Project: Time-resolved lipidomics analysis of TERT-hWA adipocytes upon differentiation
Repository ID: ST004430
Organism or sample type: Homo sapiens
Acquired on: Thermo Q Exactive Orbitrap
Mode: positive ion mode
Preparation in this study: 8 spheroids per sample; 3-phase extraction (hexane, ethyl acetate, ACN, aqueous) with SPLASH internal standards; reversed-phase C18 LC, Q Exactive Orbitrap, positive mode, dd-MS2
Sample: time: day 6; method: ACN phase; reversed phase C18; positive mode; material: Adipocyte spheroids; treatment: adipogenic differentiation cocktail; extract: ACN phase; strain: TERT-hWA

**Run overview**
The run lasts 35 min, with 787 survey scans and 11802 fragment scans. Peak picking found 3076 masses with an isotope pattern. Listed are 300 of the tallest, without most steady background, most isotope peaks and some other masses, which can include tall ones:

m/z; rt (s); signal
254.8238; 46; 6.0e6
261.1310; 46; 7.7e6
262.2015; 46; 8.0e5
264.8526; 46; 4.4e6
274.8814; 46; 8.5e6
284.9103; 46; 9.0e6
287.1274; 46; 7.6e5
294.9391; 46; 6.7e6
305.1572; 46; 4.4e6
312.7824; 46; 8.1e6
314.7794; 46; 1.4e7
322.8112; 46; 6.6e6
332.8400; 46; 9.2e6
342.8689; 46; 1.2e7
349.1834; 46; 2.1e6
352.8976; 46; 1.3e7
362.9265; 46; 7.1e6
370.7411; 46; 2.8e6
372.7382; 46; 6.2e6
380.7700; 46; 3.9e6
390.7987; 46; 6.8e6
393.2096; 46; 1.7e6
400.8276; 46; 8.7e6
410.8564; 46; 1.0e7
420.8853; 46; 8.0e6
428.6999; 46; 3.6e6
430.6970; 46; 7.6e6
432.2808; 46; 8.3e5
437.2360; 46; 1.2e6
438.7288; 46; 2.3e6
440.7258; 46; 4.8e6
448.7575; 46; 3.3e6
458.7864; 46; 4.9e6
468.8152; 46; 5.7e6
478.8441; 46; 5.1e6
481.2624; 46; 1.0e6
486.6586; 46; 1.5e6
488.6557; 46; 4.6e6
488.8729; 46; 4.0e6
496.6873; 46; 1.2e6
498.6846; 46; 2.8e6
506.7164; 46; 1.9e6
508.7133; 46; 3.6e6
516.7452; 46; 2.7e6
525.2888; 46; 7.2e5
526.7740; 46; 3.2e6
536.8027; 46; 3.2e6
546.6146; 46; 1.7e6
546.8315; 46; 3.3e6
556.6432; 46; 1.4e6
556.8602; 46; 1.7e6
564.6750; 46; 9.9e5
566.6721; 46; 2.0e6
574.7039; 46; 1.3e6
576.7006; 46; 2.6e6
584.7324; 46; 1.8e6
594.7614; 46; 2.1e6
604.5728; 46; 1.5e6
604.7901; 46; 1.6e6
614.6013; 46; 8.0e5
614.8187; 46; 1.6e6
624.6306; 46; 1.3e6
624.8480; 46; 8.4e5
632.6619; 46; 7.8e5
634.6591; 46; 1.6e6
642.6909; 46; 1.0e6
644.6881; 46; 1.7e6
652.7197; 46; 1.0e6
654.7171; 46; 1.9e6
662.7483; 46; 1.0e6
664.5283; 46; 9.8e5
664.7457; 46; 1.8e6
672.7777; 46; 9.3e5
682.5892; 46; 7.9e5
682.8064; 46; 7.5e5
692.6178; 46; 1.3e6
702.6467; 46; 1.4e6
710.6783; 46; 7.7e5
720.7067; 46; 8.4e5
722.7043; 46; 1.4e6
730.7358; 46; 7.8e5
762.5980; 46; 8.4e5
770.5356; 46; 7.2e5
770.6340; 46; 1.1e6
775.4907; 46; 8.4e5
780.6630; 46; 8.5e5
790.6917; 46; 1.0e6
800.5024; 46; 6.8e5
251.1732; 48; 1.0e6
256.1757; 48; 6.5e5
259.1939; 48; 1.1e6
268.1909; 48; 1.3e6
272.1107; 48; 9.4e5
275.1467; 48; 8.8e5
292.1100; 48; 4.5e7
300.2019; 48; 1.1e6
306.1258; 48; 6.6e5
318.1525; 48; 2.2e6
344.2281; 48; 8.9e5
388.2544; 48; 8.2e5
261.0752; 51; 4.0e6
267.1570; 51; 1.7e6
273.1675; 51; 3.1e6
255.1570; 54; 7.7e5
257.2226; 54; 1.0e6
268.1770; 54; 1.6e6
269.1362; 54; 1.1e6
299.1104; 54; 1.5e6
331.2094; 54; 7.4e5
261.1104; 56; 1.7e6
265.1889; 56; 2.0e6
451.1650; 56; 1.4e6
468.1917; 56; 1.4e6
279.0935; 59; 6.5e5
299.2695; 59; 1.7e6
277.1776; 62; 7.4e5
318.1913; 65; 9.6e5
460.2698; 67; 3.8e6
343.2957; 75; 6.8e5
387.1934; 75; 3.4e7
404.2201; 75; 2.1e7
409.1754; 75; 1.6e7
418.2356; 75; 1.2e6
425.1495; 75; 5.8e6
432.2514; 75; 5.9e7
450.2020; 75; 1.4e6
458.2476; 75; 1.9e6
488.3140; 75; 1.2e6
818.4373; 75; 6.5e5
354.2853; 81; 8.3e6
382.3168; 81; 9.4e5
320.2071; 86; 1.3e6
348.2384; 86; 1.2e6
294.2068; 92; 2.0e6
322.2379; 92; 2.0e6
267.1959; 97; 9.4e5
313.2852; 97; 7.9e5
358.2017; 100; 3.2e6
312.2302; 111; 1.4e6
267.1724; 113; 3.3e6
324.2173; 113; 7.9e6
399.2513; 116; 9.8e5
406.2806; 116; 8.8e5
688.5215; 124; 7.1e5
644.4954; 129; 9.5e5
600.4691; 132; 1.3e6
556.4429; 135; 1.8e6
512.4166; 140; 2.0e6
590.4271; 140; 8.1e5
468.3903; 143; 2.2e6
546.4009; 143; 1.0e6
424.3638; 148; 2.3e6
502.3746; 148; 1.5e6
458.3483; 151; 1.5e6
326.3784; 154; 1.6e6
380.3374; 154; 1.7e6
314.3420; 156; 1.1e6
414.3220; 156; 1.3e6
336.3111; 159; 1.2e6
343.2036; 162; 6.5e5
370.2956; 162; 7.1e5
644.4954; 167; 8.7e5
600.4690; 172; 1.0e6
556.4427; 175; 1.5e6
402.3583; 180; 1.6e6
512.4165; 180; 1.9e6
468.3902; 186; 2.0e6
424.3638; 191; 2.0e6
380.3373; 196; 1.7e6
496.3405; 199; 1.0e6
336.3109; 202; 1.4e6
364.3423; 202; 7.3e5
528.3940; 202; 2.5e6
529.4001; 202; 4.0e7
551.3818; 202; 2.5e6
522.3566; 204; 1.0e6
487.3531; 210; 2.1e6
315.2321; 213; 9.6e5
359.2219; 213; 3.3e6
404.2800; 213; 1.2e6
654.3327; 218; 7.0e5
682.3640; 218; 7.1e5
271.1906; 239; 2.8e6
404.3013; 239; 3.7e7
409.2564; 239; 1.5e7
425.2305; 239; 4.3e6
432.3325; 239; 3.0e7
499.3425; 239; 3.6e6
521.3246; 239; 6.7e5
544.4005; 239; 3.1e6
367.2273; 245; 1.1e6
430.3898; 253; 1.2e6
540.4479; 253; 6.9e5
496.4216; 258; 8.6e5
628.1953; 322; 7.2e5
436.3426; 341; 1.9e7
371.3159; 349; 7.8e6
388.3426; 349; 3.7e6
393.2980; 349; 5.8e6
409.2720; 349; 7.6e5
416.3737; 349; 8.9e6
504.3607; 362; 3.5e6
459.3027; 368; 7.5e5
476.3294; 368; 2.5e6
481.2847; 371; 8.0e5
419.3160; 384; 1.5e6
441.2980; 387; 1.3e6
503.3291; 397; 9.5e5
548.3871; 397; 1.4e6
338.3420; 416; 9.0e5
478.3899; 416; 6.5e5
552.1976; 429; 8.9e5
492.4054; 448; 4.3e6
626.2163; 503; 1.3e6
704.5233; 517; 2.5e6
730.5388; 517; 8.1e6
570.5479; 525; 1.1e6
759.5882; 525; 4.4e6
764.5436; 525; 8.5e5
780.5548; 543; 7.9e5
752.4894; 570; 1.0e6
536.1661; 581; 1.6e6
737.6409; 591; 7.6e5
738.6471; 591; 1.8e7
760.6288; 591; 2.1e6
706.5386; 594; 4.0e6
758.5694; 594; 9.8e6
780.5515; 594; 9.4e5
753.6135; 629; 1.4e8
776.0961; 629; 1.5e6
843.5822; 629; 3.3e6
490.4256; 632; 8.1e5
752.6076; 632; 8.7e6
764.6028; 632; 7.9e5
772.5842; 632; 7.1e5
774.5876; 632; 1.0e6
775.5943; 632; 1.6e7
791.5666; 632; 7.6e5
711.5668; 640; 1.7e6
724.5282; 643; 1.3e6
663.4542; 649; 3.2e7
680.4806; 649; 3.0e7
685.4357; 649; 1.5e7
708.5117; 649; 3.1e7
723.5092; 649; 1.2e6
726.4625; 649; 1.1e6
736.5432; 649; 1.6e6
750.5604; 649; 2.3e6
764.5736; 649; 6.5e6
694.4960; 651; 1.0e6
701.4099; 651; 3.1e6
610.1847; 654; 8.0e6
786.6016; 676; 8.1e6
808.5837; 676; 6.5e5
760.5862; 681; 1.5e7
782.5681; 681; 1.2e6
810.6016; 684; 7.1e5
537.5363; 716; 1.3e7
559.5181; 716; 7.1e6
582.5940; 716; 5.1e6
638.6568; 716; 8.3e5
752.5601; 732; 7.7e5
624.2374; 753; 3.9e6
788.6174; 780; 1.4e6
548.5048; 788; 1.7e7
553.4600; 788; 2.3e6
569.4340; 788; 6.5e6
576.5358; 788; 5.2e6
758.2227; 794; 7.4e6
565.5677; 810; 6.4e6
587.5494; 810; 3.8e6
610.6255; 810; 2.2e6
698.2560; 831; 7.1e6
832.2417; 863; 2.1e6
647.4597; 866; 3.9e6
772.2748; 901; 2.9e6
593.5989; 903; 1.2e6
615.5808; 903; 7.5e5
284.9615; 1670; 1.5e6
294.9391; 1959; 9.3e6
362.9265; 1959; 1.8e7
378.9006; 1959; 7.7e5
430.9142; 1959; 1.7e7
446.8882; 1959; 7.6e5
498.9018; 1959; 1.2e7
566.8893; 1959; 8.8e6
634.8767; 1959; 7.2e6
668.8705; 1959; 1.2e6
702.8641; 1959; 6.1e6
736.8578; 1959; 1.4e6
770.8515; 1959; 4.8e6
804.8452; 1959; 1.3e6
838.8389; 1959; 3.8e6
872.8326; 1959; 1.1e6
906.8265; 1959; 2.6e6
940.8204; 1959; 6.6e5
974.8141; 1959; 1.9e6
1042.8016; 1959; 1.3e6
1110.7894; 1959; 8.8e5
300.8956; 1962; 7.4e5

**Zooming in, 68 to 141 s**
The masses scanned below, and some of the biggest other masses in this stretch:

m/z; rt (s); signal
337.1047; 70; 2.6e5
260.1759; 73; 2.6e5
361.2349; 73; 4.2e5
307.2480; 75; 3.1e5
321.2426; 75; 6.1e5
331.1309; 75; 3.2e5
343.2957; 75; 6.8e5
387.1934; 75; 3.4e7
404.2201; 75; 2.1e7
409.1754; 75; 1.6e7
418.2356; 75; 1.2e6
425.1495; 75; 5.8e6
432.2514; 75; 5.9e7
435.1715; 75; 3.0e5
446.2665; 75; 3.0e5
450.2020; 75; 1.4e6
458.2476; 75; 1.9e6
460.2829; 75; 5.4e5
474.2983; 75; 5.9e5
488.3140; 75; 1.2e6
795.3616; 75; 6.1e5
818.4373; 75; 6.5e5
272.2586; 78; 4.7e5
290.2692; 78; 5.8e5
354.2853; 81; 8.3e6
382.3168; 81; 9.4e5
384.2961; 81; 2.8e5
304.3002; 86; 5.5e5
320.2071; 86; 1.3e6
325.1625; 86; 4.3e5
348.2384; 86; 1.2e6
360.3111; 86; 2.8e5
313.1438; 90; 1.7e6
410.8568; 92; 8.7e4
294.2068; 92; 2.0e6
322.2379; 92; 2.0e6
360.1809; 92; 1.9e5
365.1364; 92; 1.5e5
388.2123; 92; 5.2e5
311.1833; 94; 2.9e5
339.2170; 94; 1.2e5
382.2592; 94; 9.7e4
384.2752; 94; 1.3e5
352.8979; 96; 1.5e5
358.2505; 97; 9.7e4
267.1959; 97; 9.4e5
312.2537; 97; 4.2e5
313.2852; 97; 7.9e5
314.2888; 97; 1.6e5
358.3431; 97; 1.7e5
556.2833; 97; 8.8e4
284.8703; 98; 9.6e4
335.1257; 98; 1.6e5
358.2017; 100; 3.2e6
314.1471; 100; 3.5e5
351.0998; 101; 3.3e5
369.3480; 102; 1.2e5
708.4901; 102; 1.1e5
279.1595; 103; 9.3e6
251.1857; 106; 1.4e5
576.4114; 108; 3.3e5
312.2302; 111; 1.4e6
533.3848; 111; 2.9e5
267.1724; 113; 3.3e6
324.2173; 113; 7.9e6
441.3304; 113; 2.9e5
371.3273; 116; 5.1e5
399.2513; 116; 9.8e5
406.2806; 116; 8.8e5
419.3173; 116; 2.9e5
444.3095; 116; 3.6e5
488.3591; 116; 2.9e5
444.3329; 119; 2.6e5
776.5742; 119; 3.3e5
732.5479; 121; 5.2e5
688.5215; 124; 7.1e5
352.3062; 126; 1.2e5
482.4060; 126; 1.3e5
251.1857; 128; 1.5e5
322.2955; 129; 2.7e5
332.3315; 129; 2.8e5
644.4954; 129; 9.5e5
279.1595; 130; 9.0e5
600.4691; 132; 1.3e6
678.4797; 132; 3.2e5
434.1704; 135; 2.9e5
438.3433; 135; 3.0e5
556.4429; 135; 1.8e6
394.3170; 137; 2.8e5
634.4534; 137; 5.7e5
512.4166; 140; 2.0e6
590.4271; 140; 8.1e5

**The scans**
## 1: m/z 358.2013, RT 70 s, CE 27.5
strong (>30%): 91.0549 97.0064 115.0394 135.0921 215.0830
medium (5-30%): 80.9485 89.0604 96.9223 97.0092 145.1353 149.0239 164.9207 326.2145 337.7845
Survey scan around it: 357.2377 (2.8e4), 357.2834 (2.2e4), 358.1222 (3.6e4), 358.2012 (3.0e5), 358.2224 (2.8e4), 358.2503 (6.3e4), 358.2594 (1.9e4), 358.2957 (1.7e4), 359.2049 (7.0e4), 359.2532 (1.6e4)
Tentative composition C21H28NO4+. This scan alone may not settle the call.

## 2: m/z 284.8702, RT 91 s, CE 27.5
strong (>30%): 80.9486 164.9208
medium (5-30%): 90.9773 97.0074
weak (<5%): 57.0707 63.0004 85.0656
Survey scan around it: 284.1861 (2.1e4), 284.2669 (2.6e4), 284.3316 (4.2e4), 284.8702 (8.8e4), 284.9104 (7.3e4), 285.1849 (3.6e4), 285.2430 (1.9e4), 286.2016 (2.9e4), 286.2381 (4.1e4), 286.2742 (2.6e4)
Reads as inorganic or metal-containing ion. The spectrum may be mixed.

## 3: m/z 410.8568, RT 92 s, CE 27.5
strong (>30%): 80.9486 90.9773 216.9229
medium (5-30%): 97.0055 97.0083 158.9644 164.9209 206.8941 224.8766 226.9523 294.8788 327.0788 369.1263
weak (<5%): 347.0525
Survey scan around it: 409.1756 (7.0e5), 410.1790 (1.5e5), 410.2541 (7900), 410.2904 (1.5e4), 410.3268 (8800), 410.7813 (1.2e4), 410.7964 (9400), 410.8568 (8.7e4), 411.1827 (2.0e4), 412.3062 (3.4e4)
Reads as salt cluster ion (C4H4O8Cl2Na7+).

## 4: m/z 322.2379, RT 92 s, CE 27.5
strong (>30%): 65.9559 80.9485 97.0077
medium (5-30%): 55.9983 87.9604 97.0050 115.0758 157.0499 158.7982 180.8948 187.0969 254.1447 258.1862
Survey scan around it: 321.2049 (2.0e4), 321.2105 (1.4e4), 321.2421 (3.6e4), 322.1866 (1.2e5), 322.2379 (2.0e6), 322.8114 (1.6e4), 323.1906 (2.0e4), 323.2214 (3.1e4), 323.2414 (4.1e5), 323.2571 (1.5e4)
Tentative composition C19H32NO3+. This scan alone may not settle the call. Some main peaks are unassigned, so the spectrum may be mixed.

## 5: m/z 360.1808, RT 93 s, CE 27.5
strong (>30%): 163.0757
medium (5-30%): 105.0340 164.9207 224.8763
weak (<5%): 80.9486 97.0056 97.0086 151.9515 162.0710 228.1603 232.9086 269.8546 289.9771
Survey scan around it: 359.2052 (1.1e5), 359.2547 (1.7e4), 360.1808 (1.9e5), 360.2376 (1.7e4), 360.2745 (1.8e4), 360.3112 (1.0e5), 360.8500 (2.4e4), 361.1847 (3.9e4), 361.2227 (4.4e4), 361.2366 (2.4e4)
Tentative composition C20H26NO5+.
Fragment ions: 105.0340 C7H5O+; 163.0757 C10H11O2+
Chance of each structure for C20H22O5 [M+NH4]+: Di(propylene glycol) dibenzoate, CC(COCC(C)OC(=O)c1ccccc1)OC(=O)c1ccccc1, p=0.11; other, p=0.89

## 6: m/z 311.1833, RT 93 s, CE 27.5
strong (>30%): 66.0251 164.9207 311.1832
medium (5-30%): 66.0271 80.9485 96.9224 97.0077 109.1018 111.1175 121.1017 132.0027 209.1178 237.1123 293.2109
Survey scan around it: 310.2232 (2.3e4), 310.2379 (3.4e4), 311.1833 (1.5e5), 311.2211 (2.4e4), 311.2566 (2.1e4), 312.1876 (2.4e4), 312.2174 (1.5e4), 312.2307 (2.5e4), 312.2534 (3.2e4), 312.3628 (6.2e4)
Small ions: 121.1017 C9H13+, 111.1175 C8H15+, 109.1018 C8H13+. No confident formula. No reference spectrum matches.

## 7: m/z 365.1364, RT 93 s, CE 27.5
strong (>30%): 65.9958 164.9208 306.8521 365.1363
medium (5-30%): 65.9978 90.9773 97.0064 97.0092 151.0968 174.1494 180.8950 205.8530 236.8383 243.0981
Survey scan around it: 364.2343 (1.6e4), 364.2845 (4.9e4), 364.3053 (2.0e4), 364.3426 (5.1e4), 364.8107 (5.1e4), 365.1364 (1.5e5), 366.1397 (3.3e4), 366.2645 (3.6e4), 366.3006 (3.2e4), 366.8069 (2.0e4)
Composition C20H22NaO5+; not identified further. Another ion of the same compound would help confirm this. Some main peaks are unassigned, so the spectrum may be mixed.

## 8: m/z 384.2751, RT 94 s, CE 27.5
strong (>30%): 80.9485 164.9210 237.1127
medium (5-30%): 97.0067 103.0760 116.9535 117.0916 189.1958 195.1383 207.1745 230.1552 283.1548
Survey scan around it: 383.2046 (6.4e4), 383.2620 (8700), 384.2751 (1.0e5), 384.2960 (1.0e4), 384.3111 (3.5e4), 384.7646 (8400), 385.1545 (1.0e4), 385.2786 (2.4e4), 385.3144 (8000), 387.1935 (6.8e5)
Small ions: 117.0916 C6H13O2+, 103.0760 C5H11O2+. No confident formula. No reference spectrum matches.

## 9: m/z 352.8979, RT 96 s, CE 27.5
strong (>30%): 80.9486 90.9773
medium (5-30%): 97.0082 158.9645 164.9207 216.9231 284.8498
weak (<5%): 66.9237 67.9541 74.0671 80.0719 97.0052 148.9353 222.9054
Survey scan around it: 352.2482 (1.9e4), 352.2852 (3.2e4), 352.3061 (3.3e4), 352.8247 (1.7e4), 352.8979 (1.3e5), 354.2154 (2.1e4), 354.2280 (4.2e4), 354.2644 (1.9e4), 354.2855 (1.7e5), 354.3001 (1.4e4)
Reads as inorganic or metal-containing ion.

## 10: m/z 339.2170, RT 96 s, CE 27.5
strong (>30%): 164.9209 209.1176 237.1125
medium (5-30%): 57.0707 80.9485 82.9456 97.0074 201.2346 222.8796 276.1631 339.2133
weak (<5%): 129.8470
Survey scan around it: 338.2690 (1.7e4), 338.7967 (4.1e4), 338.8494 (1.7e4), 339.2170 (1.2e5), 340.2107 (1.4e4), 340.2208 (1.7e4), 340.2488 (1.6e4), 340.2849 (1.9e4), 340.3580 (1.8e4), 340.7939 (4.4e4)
Tentative composition C19H31O5+.
Fragment ions: 57.0707 C4H9+; 209.1176 C12H17O3+; 237.1125 C13H17O4+

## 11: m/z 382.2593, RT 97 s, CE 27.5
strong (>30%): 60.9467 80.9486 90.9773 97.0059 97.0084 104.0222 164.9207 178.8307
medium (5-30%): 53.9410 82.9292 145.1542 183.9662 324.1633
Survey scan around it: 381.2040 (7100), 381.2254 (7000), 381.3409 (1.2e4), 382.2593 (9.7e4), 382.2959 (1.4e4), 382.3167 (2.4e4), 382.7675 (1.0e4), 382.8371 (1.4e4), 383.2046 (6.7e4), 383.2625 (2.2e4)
Tentative composition C21H36NO5+. This scan alone may not settle the call. Some main peaks are unassigned, so the spectrum may be mixed.

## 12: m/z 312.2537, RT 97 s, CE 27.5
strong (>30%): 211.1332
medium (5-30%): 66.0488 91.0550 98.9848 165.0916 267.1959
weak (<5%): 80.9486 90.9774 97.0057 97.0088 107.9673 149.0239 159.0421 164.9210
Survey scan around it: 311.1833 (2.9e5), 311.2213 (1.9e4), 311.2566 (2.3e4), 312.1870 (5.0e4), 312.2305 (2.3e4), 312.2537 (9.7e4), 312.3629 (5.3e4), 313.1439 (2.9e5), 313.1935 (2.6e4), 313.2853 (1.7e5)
Ranked ion formulas (unconfirmed): C18H34NO3+, score 0.72. If C18H34NO3+: assigned ions: 267.1959 C16H27O3+, 211.1332 C12H19O3+, 165.0916 C10H13O2+, 91.0550 C7H7+. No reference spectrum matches. The spectrum may be mixed.

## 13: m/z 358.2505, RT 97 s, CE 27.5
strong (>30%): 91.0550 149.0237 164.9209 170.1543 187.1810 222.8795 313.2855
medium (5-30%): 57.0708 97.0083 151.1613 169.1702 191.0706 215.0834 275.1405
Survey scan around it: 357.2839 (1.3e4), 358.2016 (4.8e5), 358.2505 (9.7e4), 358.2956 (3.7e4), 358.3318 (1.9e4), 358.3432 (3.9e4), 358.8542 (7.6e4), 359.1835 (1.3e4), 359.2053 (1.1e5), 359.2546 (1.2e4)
Small ions: 170.1543 C10H20NO+, 169.1702 C10H21N2+. No confident formula. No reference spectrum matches. The spectrum may be mixed.

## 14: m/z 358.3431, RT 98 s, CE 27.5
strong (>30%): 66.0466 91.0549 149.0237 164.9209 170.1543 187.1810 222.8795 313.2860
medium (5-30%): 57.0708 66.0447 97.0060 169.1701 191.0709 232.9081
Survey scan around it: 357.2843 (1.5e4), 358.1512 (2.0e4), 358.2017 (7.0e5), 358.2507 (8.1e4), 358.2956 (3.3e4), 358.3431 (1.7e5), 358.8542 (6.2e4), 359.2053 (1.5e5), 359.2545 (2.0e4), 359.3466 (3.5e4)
Mass differences fit C2H7N to 313.2860. Small ions: 170.1543 C10H20NO+, 169.1701 C10H21N2+, 91.0549 C7H7+. Often a marker: 91.0549 (benzyl or tropylium); isomers are possible. No confident formula. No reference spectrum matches. The spectrum may be mixed.

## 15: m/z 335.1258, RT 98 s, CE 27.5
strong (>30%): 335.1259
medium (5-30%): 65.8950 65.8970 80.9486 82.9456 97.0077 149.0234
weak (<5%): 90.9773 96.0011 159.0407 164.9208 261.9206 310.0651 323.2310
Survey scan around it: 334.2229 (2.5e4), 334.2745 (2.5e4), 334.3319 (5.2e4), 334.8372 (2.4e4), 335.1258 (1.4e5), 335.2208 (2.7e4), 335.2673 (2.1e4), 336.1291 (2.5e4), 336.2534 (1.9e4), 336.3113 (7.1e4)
Composition C19H20NaO4+; not identified further. Another ion of the same compound would help confirm this.

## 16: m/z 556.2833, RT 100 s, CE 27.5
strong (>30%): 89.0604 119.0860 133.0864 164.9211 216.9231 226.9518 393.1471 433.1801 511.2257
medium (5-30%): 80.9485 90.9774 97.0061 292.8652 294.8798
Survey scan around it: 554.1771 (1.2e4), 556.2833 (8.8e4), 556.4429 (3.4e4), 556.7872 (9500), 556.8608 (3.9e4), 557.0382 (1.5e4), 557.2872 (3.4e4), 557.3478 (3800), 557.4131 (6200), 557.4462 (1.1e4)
Mass differences fit C2H7N to 511.2257. Small ions: 133.0864 C6H13O3+, 119.0860 C9H11+. Often a marker: 133.0864 (polyethylene glycol unit); isomers are possible. No confident formula. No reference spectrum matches.

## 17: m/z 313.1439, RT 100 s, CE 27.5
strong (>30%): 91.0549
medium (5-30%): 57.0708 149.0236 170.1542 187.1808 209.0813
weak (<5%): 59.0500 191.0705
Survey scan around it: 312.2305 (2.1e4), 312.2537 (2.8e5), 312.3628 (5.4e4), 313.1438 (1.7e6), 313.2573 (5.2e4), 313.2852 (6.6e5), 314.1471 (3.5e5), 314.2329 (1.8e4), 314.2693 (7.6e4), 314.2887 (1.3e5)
Likely Benzyl butyl phthalate, CCCCOC(=O)c1ccccc1C(=O)OCc1ccccc1 or a close isomer (C19H20O4, [M+H]+). Class: Benzene and substituted derivatives.
Fragment ions: 57.0708 C4H9+; 91.0549 C7H7+; 149.0236 C8H5O3+; 191.0705 C11H11O3+; 209.0813 C11H13O4+

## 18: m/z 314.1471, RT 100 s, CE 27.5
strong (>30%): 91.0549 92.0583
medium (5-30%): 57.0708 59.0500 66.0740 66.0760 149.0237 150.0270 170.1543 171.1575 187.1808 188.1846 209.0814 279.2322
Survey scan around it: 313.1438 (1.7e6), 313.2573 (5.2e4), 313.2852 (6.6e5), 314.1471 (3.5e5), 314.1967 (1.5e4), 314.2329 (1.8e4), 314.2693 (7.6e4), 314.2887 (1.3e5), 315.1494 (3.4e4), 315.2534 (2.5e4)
Likely Benzyl butyl phthalate, CCCCOC(=O)c1ccccc1C(=O)OCc1ccccc1 or a close isomer (C19H20O4, [M+H]+). Class: Benzene and substituted derivatives. What was isolated is the M+1 isotope of that ion.

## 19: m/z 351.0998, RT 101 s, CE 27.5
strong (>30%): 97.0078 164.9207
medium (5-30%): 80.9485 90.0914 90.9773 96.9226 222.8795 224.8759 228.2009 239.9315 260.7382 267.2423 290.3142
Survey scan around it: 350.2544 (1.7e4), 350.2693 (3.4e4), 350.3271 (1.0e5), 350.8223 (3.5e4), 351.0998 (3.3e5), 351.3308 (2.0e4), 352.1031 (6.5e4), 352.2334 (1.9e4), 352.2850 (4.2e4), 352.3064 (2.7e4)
Composition C19H20KO4+; not identified further. Another ion of the same compound would help confirm this. Some main peaks are unassigned, so the spectrum may be mixed.

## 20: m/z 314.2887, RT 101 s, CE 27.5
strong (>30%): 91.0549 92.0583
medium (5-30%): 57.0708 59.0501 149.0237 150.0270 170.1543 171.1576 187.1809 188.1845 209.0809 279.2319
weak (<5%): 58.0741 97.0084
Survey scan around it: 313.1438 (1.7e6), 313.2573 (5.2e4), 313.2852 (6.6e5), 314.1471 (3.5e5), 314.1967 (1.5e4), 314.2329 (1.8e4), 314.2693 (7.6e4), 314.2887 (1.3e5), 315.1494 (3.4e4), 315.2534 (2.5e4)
Ion C18H37N2O2+, likely [M+H]+ of C18H36N2O2; structure open. What was isolated is the M+1 isotope of that ion. The spectrum may be mixed.

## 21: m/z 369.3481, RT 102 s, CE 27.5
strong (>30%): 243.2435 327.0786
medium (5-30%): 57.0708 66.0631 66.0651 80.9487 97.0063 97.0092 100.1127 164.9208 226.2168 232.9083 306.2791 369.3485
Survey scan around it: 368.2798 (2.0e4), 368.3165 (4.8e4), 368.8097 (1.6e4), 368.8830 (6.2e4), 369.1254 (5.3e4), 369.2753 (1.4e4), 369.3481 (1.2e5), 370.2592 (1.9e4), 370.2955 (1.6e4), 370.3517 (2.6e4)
Tentative composition C22H45N2O2+. The spectrum may be mixed.
Fragment ions: 57.0708 C4H9+; 100.1127 C6H14N+; 226.2168 C14H28NO+; 243.2435 C14H31N2O+; 306.2791 C20H36NO+; 369.3485 precursor
Chance of each structure for C22H44N2O2 [M+H]+: 2-ethyl-N-[6-(2-ethylhexanoylamino)hexyl]hexanamide, CCCCC(CC)C(=O)NCCCCCCNC(=O)C(CC)CCCC, p=0.24; CCCC(CCC)C(=O)NCCCCCCNC(=O)C(CCC)CCC (in silico), p=0.05; other, p=0.71

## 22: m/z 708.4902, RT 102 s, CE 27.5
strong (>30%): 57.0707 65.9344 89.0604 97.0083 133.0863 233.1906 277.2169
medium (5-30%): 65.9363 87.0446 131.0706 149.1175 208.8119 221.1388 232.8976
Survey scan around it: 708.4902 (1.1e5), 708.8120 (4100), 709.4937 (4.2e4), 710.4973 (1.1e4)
Composition C36H70NO12+; not identified further. Class: Benzene and substituted derivatives. This scan alone may not settle the call.
Fragment ions: 57.0707 C4H9+; 87.0446 C4H7O2+; 89.0604 C4H9O2+; 131.0706 C6H11O3+; 133.0863 C6H13O3+; 149.1175 C7H17O3+; 221.1388 C10H21O5+; 233.1906 C16H25O+; 277.2169 C18H29O2+

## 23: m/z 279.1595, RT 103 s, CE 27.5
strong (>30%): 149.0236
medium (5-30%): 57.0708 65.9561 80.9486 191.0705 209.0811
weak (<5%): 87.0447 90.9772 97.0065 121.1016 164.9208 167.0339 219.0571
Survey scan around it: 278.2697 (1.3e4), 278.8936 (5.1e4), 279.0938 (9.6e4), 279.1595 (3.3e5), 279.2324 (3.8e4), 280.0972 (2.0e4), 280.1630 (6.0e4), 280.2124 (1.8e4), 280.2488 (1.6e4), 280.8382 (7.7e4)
Ion C16H23O4+, likely [M+H]+ of C16H22O4; structure open. Class: Benzene and substituted derivatives.
Fragment ions: 57.0708 C4H9+; 149.0236 C8H5O3+; 167.0339 C8H7O4+; 191.0705 C11H11O3+ loss of C5H12O; 209.0811 C11H13O4+ loss of C5H10
Chance of each structure for C16H22O4 [M+H]+: 2-O-pentan-2-yl 1-O-propyl benzene-1,2-dicarboxylate, CCCOC(=O)c1ccccc1C(=O)OC(C)CCC, p=0.05; Dibutyl phthalate, CCCCOC(=O)c1ccccc1C(=O)OCCCC, p=0.04; Diisobutyl phthalate, CC(C)COC(=O)c1ccccc1C(=O)OCC(C)C, p=0.03; other, p=0.88

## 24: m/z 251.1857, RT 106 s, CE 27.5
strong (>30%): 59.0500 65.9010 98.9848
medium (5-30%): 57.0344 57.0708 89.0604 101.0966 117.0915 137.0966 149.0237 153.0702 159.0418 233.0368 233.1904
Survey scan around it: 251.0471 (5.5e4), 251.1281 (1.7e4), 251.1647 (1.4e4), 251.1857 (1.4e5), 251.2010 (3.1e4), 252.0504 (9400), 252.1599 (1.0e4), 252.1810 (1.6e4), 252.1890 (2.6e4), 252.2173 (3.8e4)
Ion C12H27O5+, likely [M+H]+ of C12H26O5; structure open. Class: Organooxygen compounds.
Fragment ions: 57.0344 C3H5O+; 57.0708 C4H9+; 59.0500 C3H7O+; 89.0604 C4H9O2+; 101.0966 C6H13O+; 117.0915 C6H13O2+; 137.0966 C9H13O+
Chance of each structure for C12H26O5 [M+H]+: Tetrapropylene glycol, CC(O)COC(C)COC(C)COC(C)CO, p=0.31; 1-[2-[2-(2-hydroxypropoxy)propoxy]propoxy]propan-2-ol, CC(O)COCC(C)OCC(C)OCC(C)O, p=0.06; 3-[3-[3-(3-hydroxypropoxy)propoxy]propoxy]propan-1-ol, OCCCOCCCOCCCOCCCO, p=0.05; CC(O)COC(C)COCC(C)OCC(C)O, p=0.03; other, p=0.55

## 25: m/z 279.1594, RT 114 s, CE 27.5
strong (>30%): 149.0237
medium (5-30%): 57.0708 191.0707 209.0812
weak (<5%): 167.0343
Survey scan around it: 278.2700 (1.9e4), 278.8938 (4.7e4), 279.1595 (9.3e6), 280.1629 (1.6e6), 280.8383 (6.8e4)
Ion C16H23O4+, likely [M+H]+ of C16H22O4; structure open. Class: Benzene and substituted derivatives.
Fragment ions: 57.0708 C4H9+; 149.0237 C8H5O3+; 191.0707 C11H11O3+ loss of C5H12O; 209.0812 C11H13O4+ loss of C5H10
Chance of each structure for C16H22O4 [M+H]+: 2-O-pentan-2-yl 1-O-propyl benzene-1,2-dicarboxylate, CCCOC(=O)c1ccccc1C(=O)OC(C)CCC, p=0.06; Dibutyl phthalate, CCCCOC(=O)c1ccccc1C(=O)OCCCC, p=0.04; Diisobutyl phthalate, CC(C)COC(=O)c1ccccc1C(=O)OCC(C)C, p=0.03; other, p=0.87

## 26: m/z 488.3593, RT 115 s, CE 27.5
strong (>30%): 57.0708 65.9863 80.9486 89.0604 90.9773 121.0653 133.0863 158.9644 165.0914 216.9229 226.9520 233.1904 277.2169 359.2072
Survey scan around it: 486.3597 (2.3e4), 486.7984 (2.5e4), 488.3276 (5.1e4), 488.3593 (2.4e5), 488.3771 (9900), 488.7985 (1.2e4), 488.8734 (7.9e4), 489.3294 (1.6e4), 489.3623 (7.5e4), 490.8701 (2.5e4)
[M+NH4]+ of C26H46O7, probably CC(C)(C)CC(C)(C)c1ccc(OCCOCCOCCOCCOCCOCCO)cc1. Class: Benzene and substituted derivatives.
Fragment ions: 57.0708 C4H9+ from *C(C)(C)C; 121.0653 C8H9O+; 165.0914 C10H13O2+; 233.1904 C16H25O+ from *CCOc1ccc(C(C)(C)CC(C)(C)C)cc1; 359.2072 C18H31O7+ from *c1ccc(OCCOCCOCCOCCOCCOCCO)cc1
Chance of each structure for C26H46O7 [M+NH4]+: CC(C)(C)CC(C)(C)c1ccc(OCCOCCOCCOCCOCCOCCO)cc1, p=0.73; other, p=0.27

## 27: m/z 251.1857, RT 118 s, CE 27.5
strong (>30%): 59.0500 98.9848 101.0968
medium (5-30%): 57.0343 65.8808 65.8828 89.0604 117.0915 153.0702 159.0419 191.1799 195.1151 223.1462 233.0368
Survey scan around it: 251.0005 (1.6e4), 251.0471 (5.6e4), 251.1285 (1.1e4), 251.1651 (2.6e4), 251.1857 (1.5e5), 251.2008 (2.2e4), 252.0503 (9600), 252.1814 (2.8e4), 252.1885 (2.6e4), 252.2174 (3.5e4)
Ion C12H27O5+, likely [M+H]+ of C12H26O5; structure open.
Fragment ions: 57.0343 C3H5O+; 59.0500 C3H7O+; 89.0604 C4H9O2+; 101.0968 C6H13O+; 117.0915 C6H13O2+
Chance of each structure for C12H26O5 [M+H]+: Tetrapropylene glycol, CC(O)COC(C)COC(C)COC(C)CO, p=0.31; 1-[2-[2-(2-hydroxypropoxy)propoxy]propoxy]propan-2-ol, CC(O)COCC(C)OCC(C)OCC(C)O, p=0.06; 3-[3-[3-(3-hydroxypropoxy)propoxy]propoxy]propan-1-ol, OCCCOCCCOCCCOCCCO, p=0.05; CC(O)COC(C)COCC(C)OCC(C)O, p=0.03; other, p=0.55

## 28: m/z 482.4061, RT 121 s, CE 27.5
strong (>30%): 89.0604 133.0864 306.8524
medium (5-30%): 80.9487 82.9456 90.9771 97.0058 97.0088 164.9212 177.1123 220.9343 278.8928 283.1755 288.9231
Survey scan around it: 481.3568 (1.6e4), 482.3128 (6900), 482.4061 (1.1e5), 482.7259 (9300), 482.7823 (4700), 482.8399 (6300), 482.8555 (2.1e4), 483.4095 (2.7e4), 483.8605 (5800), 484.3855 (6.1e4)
Ion C25H56NO7+, likely [M+NH4]+ of C25H52O7; structure open. Class: Organooxygen compounds.
Fragment ions: 283.1755 C12H27O7+
Chance of each structure for C25H52O7 [M+NH4]+: CCCCCCCCCCCCCOCCOCCOCCOCCOCCOCCO, p=0.29; CC(C)CCCCCCCCCCOCCOCCOCCOCCOCCOCCO, p=0.04; CCCCCCCCCCCC(C)OCCOCCOCCOCCOCCOCCO (in silico), p=0.04; other, p=0.63

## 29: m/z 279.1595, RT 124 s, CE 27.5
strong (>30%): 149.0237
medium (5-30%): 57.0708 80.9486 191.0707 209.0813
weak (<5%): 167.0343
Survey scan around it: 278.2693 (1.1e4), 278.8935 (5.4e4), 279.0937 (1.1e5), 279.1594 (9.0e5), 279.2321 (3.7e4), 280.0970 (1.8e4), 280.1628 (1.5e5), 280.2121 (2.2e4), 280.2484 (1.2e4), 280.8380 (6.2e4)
Ion C16H23O4+, likely [M+H]+ of C16H22O4; structure open. Class: Benzene and substituted derivatives.
Fragment ions: 57.0708 C4H9+; 149.0237 C8H5O3+; 167.0343 C8H7O4+; 191.0707 C11H11O3+ loss of C5H12O; 209.0813 C11H13O4+ loss of C5H10
Chance of each structure for C16H22O4 [M+H]+: 2-O-pentan-2-yl 1-O-propyl benzene-1,2-dicarboxylate, CCCOC(=O)c1ccccc1C(=O)OC(C)CCC, p=0.06; Dibutyl phthalate, CCCCOC(=O)c1ccccc1C(=O)OCCCC, p=0.04; Diisobutyl phthalate, CC(C)COC(=O)c1ccccc1C(=O)OCC(C)C, p=0.03; other, p=0.87

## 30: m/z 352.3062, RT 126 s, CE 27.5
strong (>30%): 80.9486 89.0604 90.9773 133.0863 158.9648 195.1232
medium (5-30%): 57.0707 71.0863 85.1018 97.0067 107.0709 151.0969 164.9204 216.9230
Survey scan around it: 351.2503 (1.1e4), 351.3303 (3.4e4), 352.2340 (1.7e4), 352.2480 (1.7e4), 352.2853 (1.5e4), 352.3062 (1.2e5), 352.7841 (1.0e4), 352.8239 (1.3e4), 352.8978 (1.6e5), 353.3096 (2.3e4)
Ion C18H42NO5+, likely [M+NH4]+ of C18H38O5; structure open. Some main peaks are unassigned, so the spectrum may be mixed.

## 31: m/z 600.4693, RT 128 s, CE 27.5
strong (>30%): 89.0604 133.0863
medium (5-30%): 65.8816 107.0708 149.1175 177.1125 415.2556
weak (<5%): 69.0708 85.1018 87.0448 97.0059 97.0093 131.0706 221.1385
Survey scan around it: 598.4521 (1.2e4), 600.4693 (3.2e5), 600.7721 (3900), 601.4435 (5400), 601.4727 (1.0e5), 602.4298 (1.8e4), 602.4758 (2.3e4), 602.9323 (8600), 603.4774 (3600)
Likely Polidocanol, CCCCCCCCCCCCOCCOCCOCCOCCOCCOCCOCCOCCOCCO or a close isomer (C30H62O10, [M+NH4]+). Class: Organooxygen compounds.
Fragment ions: 87.0448 C4H7O2+; 89.0604 C4H9O2+; 107.0708 C4H11O3+; 133.0863 C6H13O3+; 149.1175 C7H17O3+; 177.1125 C8H17O4+; 415.2556 C18H39O10+

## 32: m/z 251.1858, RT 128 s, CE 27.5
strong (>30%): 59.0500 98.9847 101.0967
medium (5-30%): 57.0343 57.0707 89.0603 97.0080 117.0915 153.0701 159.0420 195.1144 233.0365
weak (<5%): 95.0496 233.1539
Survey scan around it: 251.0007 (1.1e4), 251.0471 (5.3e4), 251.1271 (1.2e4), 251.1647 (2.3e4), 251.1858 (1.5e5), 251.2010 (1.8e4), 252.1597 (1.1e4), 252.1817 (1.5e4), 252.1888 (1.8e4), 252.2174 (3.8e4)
Ion C12H27O5+, likely [M+H]+ of C12H26O5; structure open. Class: Organooxygen compounds.
Fragment ions: 57.0343 C3H5O+; 57.0707 C4H9+; 59.0500 C3H7O+; 89.0603 C4H9O2+; 101.0967 C6H13O+; 117.0915 C6H13O2+
Chance of each structure for C12H26O5 [M+H]+: Tetrapropylene glycol, CC(O)COC(C)COC(C)COC(C)CO, p=0.31; 1-[2-[2-(2-hydroxypropoxy)propoxy]propoxy]propan-2-ol, CC(O)COCC(C)OCC(C)OCC(C)O, p=0.06; 3-[3-[3-(3-hydroxypropoxy)propoxy]propoxy]propan-1-ol, OCCCOCCCOCCCOCCCO, p=0.05; CC(O)COC(C)COCC(C)OCC(C)O, p=0.03; other, p=0.55

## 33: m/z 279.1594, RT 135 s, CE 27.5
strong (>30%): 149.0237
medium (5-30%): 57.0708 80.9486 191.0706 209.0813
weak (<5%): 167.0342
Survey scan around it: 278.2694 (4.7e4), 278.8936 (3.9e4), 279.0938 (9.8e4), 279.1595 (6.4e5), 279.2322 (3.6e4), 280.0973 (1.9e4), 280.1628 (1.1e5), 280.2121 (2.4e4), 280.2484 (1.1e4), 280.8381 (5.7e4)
Ion C16H23O4+, likely [M+H]+ of C16H22O4; structure open. Class: Benzene and substituted derivatives.
Fragment ions: 57.0708 C4H9+; 149.0237 C8H5O3+; 167.0342 C8H7O4+; 191.0706 C11H11O3+ loss of C5H12O; 209.0813 C11H13O4+ loss of C5H10
Chance of each structure for C16H22O4 [M+H]+: 2-O-pentan-2-yl 1-O-propyl benzene-1,2-dicarboxylate, CCCOC(=O)c1ccccc1C(=O)OC(C)CCC, p=0.06; Dibutyl phthalate, CCCCOC(=O)c1ccccc1C(=O)OCCCC, p=0.04; Diisobutyl phthalate, CC(C)COC(=O)c1ccccc1C(=O)OCC(C)C, p=0.03; other, p=0.87

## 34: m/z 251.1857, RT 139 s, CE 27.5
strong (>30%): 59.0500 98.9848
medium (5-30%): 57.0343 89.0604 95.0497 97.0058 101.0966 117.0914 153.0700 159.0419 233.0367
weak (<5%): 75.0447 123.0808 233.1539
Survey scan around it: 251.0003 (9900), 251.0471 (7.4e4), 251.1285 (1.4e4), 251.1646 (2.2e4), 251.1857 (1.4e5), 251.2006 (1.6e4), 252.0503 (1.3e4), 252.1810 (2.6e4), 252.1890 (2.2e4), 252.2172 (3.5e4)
Ion C12H27O5+, likely [M+H]+ of C12H26O5; structure open. Class: Organooxygen compounds.
Fragment ions: 57.0343 C3H5O+; 59.0500 C3H7O+; 75.0447 C3H7O2+; 89.0604 C4H9O2+; 95.0497 C6H7O+; 101.0966 C6H13O+; 117.0914 C6H13O2+; 123.0808 C8H11O+
Chance of each structure for C12H26O5 [M+H]+: Tetrapropylene glycol, CC(O)COC(C)COC(C)COC(C)CO, p=0.31; 1-[2-[2-(2-hydroxypropoxy)propoxy]propoxy]propan-2-ol, CC(O)COCC(C)OCC(C)OCC(C)O, p=0.06; 3-[3-[3-(3-hydroxypropoxy)propoxy]propoxy]propan-1-ol, OCCCOCCCOCCCOCCCO, p=0.05; CC(O)COC(C)COCC(C)OCC(C)O, p=0.03; other, p=0.55

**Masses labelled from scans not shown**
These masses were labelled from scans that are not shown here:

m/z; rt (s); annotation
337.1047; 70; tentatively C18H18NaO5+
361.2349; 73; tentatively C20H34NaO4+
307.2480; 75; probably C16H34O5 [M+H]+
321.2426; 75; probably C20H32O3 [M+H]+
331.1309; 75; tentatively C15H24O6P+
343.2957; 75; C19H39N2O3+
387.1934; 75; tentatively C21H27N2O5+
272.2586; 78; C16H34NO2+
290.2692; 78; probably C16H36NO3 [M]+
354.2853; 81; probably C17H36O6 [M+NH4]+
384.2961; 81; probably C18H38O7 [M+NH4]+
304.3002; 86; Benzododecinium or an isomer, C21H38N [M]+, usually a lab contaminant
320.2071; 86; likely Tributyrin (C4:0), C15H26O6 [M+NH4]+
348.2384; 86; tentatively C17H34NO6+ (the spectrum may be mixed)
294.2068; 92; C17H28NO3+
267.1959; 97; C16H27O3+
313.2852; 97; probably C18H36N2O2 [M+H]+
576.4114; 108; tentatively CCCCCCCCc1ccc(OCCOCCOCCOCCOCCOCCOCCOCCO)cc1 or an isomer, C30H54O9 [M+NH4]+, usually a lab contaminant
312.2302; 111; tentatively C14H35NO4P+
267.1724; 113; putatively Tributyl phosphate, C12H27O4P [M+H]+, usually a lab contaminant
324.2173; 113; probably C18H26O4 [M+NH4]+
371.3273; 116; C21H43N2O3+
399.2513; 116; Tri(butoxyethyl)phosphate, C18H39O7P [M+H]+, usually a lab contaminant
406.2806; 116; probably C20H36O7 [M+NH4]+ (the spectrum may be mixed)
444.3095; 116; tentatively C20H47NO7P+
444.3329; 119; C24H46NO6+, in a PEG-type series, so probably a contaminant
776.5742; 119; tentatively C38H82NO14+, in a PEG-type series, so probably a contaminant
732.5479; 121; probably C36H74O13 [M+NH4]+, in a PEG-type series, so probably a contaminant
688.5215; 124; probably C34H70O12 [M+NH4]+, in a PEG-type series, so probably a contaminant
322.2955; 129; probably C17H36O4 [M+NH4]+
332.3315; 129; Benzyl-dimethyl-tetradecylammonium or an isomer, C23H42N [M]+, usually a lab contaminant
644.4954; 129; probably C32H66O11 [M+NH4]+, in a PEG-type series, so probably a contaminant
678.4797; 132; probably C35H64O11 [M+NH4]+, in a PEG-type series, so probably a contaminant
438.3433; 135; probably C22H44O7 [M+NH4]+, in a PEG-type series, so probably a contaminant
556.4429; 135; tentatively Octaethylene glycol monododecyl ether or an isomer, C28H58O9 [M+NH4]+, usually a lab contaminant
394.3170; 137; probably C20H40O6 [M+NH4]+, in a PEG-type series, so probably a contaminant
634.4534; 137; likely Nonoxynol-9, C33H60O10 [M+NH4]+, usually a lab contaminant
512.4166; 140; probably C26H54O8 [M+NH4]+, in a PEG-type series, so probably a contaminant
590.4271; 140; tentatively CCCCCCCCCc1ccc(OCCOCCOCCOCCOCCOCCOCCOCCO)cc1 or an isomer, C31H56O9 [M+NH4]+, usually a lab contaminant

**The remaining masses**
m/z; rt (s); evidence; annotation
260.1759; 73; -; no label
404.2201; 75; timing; probably [M+NH4]+ of the molecule that gives 387.1934 (tentatively C21H26N2O5)
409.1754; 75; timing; probably [M+Na]+ of the molecule that gives 387.1934 (tentatively C21H26N2O5)
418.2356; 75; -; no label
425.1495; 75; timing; probably [M+K]+ of the molecule that gives 387.1934 (tentatively C21H26N2O5)
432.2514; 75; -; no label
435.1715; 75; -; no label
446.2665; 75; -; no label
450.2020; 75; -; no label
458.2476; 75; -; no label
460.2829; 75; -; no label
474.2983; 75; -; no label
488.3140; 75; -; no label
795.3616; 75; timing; probably [2M+Na]+ of the molecule that gives 387.1934 (tentatively C21H26N2O5)
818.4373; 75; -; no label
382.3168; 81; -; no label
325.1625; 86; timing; probably [M+Na]+ of the molecule that gives 320.2071 (likely Tributyrin (C4:0))
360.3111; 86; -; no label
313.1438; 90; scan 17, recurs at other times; likely Benzyl butyl phthalate or an isomer, C19H20O4 [M+H]+, usually a lab contaminant (perhaps background, or a peak's tail)
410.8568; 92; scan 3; probably a salt cluster ion
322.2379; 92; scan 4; tentatively C19H32NO3+ (the spectrum may be mixed)
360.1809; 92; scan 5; tentatively C20H26NO5+
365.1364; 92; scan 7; probably C20H22NaO5+ (the spectrum may be mixed)
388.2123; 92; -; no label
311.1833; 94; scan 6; no label
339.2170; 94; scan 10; tentatively C19H31O5+
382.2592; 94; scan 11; tentatively C21H36NO5+ (the spectrum may be mixed)
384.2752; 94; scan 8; no label
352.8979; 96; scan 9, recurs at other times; probably an inorganic or metal-containing ion (perhaps background, or a peak's tail)
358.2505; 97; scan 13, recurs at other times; no label (perhaps background, or a peak's tail)
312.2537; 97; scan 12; no label
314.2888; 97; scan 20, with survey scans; probably an isotope peak of 313.2852
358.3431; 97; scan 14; no label
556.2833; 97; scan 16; no label
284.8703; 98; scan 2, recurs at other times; probably an inorganic or metal-containing ion (perhaps background, or a peak's tail)
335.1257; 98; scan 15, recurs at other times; probably C19H20NaO4+ (perhaps background, or a peak's tail)
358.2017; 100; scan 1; tentatively C21H28NO4+
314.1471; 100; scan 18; perhaps an isotope peak of C19H21O4+
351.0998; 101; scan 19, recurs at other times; probably C19H20KO4+ (the spectrum may be mixed) (perhaps background, or a peak's tail)
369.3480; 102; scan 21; tentatively C22H45N2O2+ (the spectrum may be mixed)
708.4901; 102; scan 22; probably C36H70NO12+, in a PEG-type series, so probably a contaminant
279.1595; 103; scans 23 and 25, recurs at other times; probably C16H22O4 [M+H]+ (perhaps background, or a peak's tail)
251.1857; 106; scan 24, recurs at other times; probably C12H26O5 [M+H]+ (perhaps background, or a peak's tail)
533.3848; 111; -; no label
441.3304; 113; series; probably an ethoxylated polymer, in a series 44.026 Da apart in neutral mass
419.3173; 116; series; probably an ethoxylated polymer, in a series 44.026 Da apart in neutral mass
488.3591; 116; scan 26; likely CC(C)(C)CC(C)(C)c1ccc(OCCOCCOCCOCCOCCOCCO)cc1, C26H46O7 [M+NH4]+, usually a lab contaminant
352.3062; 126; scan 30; probably C18H38O5 [M+NH4]+ (the spectrum may be mixed)
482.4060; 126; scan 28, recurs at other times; probably C25H52O7 [M+NH4]+ (perhaps background, or a peak's tail)
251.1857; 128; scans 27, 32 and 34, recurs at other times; probably C12H26O5 [M+H]+ (perhaps background, or a peak's tail)
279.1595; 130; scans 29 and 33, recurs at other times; probably C16H22O4 [M+H]+ (perhaps background, or a peak's tail)
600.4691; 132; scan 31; likely Polidocanol or an isomer, C30H62O10 [M+NH4]+, usually a lab contaminant
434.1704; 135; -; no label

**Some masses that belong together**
- At 75 s, 5 masses probably come from one molecule, C21H26N2O5: 387.1934 [M+H]+, 409.1754 [M+Na]+, 404.2201 [M+NH4]+, 425.1495 [M+K]+ and 795.3616 [2M+Na]+.
- At 86 s, 2 masses probably come from one molecule, likely Tributyrin (C4:0) (C15H26O6): 320.2071 [M+NH4]+ and 325.1625 [M+Na]+.